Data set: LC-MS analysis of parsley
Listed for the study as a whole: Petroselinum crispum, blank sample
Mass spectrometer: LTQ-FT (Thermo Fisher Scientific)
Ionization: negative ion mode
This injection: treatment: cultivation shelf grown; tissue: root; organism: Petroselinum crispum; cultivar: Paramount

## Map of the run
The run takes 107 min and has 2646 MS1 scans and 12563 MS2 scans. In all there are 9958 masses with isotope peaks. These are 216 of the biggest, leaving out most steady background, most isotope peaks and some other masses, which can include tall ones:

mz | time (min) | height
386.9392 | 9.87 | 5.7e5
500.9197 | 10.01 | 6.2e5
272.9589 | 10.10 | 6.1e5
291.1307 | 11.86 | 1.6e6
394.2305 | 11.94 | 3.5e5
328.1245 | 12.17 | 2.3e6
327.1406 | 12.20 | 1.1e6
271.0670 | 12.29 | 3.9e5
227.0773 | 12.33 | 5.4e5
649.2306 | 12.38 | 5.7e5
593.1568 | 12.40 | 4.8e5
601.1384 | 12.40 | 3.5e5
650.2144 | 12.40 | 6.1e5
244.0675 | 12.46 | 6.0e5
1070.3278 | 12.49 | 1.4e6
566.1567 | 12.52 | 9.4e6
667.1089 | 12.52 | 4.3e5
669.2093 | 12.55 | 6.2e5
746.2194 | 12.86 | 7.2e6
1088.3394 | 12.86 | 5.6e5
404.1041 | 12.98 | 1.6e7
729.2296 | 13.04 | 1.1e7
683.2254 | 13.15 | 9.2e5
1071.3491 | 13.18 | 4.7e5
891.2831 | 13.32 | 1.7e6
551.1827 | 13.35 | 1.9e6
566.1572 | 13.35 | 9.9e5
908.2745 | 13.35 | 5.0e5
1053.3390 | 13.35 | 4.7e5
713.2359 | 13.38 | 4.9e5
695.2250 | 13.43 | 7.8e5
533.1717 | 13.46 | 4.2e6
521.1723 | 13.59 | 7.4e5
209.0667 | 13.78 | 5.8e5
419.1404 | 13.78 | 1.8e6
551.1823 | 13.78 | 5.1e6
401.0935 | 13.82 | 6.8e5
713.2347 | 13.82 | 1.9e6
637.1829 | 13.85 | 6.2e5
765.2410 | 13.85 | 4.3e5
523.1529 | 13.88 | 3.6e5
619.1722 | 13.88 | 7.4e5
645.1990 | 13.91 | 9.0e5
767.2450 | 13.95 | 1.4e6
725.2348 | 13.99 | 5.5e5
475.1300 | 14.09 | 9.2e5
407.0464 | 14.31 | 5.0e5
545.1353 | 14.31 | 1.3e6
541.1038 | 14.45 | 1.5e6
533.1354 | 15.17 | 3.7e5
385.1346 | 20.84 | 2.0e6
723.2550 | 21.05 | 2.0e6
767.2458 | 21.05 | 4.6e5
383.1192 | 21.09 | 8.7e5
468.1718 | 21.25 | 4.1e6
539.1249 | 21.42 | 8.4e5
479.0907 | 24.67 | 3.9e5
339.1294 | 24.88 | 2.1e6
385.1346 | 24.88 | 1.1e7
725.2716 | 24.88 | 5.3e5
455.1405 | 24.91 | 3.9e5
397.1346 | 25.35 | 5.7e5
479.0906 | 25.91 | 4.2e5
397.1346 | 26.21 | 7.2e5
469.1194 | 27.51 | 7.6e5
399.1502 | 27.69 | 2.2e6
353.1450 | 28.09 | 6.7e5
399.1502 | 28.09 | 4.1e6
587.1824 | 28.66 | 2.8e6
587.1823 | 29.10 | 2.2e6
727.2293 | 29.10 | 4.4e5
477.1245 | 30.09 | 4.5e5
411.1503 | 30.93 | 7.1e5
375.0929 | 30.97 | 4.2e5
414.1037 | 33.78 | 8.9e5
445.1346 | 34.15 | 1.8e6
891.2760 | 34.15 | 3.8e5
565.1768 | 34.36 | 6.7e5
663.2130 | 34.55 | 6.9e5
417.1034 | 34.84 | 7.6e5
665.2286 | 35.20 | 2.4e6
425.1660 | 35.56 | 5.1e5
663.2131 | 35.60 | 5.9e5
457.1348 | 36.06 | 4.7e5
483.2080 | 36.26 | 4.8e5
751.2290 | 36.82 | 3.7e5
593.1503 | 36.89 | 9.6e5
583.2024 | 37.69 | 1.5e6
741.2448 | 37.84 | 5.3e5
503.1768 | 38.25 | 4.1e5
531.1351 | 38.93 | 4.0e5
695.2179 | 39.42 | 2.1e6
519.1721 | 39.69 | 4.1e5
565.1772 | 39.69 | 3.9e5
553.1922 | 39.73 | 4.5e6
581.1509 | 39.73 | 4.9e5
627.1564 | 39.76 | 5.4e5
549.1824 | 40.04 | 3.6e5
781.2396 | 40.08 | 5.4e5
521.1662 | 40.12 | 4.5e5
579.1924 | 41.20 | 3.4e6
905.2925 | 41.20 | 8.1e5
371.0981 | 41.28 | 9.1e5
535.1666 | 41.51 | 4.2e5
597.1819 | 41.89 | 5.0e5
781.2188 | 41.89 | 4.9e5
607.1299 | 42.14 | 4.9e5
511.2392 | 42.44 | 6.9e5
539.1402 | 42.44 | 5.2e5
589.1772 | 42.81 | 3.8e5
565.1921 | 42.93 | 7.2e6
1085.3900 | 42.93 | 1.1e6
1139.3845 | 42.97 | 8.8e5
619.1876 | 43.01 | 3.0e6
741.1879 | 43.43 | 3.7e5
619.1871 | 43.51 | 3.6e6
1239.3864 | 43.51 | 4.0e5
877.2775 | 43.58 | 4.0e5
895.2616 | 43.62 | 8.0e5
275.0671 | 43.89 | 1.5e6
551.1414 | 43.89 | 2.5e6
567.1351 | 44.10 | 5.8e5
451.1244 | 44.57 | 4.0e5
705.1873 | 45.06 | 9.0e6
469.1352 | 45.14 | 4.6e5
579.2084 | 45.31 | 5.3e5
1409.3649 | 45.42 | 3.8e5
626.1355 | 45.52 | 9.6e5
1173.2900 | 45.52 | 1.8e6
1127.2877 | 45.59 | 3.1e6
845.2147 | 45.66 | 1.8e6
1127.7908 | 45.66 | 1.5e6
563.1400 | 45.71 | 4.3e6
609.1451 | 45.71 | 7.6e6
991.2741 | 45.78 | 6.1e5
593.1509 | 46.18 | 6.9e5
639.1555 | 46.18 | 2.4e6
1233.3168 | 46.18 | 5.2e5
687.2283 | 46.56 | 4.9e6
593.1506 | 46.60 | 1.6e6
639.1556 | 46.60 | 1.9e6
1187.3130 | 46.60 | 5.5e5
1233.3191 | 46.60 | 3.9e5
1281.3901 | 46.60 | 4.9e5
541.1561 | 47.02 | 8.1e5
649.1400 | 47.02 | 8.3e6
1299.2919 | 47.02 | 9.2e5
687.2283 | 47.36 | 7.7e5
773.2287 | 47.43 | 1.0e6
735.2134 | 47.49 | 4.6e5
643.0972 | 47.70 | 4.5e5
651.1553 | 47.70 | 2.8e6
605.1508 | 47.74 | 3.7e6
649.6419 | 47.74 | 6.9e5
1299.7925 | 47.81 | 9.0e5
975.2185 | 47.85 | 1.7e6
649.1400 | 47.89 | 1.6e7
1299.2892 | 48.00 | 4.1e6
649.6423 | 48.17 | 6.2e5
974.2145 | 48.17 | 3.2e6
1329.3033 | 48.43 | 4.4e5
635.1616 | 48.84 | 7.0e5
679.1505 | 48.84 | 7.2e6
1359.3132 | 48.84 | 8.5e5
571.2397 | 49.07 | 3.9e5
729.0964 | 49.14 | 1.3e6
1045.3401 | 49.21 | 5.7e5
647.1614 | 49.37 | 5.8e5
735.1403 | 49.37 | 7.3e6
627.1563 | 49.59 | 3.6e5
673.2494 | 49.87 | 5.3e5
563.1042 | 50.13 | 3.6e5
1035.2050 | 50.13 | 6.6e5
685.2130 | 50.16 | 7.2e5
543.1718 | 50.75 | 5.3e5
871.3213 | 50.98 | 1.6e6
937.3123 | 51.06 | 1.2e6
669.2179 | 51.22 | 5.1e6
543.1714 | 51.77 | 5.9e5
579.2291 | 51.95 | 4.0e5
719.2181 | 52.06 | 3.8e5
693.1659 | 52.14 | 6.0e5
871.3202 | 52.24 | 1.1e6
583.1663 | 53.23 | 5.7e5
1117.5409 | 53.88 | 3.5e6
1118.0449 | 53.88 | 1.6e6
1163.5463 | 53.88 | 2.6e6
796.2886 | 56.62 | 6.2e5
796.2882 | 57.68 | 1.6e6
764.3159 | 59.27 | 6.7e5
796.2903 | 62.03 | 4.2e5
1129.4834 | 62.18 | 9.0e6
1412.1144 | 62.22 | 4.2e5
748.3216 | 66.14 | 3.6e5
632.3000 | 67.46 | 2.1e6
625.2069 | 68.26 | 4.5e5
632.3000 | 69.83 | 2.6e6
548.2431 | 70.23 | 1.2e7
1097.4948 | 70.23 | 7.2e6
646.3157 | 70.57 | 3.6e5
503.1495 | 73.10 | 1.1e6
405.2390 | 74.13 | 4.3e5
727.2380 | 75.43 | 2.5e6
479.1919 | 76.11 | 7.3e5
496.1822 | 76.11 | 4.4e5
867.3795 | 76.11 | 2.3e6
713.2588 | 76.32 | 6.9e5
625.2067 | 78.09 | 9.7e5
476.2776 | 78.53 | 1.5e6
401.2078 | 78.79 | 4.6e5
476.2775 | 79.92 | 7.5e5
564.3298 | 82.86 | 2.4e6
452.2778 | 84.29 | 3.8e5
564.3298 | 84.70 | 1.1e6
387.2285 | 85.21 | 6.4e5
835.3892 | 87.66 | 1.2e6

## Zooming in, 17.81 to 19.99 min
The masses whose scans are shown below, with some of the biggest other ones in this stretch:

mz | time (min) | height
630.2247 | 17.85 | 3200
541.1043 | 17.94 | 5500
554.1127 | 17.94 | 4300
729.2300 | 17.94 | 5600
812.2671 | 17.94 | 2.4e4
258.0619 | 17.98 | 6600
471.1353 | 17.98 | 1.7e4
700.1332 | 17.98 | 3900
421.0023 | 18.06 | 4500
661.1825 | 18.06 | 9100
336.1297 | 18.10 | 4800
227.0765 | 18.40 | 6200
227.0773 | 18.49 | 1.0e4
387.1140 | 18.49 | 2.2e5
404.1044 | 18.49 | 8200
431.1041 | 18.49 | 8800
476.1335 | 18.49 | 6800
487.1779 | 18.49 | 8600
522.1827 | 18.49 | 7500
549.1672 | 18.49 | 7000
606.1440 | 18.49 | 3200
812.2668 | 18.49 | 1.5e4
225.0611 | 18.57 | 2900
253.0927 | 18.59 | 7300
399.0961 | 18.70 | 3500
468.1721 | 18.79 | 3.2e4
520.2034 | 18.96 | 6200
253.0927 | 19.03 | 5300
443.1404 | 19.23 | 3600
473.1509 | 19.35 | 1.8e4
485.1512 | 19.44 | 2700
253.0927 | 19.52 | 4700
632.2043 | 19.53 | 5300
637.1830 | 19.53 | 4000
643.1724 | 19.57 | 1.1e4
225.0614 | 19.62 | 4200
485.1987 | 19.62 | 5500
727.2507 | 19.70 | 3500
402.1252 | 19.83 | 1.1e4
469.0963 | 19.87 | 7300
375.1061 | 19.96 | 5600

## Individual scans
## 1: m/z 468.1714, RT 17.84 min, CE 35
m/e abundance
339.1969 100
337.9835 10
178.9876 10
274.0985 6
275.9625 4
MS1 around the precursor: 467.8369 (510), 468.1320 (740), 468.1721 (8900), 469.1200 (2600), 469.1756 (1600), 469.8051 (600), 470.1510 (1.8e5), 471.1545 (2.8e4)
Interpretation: Unknown.

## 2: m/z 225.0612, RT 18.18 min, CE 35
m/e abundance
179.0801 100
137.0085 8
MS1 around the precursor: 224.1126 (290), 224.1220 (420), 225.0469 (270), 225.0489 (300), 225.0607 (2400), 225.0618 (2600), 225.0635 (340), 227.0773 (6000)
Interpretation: Composition C7H13O8-; not identified further. A better scan would help confirm this. Much of the strong signal is not assigned to this ion. The spectrum may be mixed.

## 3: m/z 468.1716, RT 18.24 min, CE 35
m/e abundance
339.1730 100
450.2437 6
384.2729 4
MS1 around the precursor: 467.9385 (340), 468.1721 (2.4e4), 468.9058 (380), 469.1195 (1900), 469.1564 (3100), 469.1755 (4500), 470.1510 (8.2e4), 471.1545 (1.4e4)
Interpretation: No confident match or formula.

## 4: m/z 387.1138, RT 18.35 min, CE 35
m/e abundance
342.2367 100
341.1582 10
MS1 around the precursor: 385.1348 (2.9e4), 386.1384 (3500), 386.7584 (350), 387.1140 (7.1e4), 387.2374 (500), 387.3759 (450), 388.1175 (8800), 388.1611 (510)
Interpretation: Best ion formula, uncertain: C13H23O13-. A better scan would help confirm this. Much of the strong signal is not assigned to this ion.

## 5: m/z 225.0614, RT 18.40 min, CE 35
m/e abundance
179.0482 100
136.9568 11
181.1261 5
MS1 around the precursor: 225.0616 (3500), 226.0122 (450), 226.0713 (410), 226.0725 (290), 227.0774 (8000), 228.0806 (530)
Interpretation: Best ion formula, uncertain: C7H13O8-. Much of the strong signal is not assigned to this ion.

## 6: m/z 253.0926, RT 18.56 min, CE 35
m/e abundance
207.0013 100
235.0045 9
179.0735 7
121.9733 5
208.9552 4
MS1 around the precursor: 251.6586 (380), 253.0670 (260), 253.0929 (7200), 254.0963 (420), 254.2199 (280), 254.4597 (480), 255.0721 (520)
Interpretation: Composition C9H17O8-; not identified further. A better scan would help confirm this. Much of the strong signal is not assigned to this ion.

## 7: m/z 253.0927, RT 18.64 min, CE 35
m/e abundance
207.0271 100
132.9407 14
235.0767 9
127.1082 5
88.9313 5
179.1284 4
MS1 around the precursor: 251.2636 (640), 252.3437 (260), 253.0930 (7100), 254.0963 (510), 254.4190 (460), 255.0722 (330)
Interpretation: Composition C9H17O8-; not identified further. A better scan would help confirm this. Much of the strong signal is not assigned to this ion.

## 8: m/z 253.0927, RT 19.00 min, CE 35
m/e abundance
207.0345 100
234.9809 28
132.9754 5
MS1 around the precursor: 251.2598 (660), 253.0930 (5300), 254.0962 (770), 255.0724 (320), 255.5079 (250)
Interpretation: Best ion formula, uncertain: C9H17O8-. A better scan would help confirm this. Much of the strong signal is not assigned to this ion.

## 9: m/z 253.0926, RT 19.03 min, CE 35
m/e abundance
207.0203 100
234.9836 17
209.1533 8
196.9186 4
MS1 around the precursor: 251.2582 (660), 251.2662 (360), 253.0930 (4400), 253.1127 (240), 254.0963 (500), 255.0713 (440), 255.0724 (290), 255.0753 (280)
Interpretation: Best ion formula, uncertain: C9H17O8-. A better scan would help confirm this. Much of the strong signal is not assigned to this ion.

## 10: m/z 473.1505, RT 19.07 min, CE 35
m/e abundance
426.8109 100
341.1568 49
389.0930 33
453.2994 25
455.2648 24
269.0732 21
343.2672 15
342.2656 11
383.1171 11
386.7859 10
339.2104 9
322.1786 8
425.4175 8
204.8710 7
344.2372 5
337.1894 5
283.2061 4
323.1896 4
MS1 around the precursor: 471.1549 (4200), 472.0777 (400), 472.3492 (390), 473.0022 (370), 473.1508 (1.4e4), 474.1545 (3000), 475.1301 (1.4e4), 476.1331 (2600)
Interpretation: Best ion formula, uncertain: C17H29O15-. A better scan would help confirm this. Much of the strong signal is not assigned to this ion.

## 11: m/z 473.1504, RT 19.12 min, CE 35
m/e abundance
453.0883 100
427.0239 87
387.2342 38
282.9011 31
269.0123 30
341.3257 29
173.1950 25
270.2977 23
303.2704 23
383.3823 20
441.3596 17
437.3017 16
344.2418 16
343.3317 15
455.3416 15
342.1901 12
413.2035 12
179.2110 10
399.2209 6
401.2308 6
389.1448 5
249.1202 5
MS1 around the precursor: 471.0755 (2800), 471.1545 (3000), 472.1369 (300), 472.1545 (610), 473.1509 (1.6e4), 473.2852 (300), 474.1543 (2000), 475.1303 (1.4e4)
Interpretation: Best ion formula, uncertain: C17H29O15-. A better scan would help confirm this. Much of the strong signal is not assigned to this ion.

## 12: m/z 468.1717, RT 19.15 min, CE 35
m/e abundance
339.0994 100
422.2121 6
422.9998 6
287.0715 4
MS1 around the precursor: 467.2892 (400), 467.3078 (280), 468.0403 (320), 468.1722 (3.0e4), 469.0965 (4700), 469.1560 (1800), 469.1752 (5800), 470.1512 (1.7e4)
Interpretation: Unknown.

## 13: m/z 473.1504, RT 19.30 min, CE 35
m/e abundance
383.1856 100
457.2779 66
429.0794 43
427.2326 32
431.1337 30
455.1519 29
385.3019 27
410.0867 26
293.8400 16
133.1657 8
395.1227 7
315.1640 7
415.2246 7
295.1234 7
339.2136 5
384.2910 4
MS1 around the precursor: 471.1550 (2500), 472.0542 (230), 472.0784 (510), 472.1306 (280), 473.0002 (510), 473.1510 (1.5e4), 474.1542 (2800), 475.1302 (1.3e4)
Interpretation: Best ion formula, uncertain: C17H29O15-. A better scan would help confirm this. Much of the strong signal is not assigned to this ion.

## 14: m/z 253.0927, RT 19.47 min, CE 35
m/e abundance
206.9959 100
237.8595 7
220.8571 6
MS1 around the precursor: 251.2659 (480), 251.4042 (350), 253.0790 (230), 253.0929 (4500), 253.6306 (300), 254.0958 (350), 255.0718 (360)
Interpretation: Best ion formula, uncertain: C9H17O8-. Much of the strong signal is not assigned to this ion.

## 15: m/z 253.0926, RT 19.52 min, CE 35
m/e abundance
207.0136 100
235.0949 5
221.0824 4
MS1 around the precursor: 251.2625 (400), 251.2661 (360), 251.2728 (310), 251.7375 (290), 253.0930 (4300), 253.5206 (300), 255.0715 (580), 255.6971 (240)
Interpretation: Composition C9H17O8-; not identified further. A better scan would help confirm this. Much of the strong signal is not assigned to this ion.

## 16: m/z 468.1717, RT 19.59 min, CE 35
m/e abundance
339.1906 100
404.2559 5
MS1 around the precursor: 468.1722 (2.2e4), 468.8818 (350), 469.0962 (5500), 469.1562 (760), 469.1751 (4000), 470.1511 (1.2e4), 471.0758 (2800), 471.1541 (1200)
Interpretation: Ranked ion formulas (unconfirmed): C18H30NO13- 0.41.

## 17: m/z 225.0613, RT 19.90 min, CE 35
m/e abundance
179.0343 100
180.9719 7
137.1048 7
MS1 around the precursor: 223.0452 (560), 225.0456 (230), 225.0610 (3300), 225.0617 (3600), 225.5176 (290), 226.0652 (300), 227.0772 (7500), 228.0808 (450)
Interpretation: Composition C7H13O8-; not identified further. A better scan would help confirm this. Much of the strong signal is not assigned to this ion. The spectrum may be mixed.

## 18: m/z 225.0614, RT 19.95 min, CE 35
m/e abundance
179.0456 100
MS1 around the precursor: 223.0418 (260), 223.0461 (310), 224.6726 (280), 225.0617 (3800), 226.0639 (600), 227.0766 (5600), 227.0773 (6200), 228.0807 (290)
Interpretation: Composition C7H13O8-; not identified further. A better scan would help confirm this. Much of the strong signal is not assigned to this ion.

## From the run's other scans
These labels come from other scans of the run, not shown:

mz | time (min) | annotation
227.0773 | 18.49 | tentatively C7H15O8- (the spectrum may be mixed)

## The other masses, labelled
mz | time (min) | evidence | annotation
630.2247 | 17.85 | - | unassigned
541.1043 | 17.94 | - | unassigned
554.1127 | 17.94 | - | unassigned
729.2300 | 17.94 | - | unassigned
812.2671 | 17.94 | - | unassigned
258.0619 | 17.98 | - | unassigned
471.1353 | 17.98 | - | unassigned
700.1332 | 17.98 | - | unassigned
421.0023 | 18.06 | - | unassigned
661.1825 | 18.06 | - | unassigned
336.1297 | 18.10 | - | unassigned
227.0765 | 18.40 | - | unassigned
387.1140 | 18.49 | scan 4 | tentatively C13H23O13- (the spectrum may be mixed)
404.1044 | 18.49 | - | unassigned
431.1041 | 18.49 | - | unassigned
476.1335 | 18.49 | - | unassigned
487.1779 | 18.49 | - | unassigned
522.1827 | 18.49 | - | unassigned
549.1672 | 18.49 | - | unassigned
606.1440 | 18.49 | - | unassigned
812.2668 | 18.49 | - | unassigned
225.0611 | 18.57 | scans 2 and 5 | probably C7H13O8- (the spectrum may be mixed)
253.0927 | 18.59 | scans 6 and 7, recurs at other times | probably C9H17O8- (the spectrum may be mixed) (perhaps background, or a peak's tail)
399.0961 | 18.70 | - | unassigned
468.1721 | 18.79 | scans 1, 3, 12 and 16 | unassigned
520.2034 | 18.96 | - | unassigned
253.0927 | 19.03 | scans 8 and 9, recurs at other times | tentatively C9H17O8- (the spectrum may be mixed) (perhaps background, or a peak's tail)
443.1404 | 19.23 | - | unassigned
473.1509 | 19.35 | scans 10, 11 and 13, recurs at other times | tentatively C17H29O15- (the spectrum may be mixed) (perhaps background, or a peak's tail)
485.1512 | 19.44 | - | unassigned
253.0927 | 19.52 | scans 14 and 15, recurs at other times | tentatively C9H17O8- (the spectrum may be mixed) (perhaps background, or a peak's tail)
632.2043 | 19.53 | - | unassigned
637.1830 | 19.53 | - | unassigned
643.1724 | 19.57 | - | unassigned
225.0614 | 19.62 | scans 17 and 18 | probably C7H13O8- (the spectrum may be mixed)
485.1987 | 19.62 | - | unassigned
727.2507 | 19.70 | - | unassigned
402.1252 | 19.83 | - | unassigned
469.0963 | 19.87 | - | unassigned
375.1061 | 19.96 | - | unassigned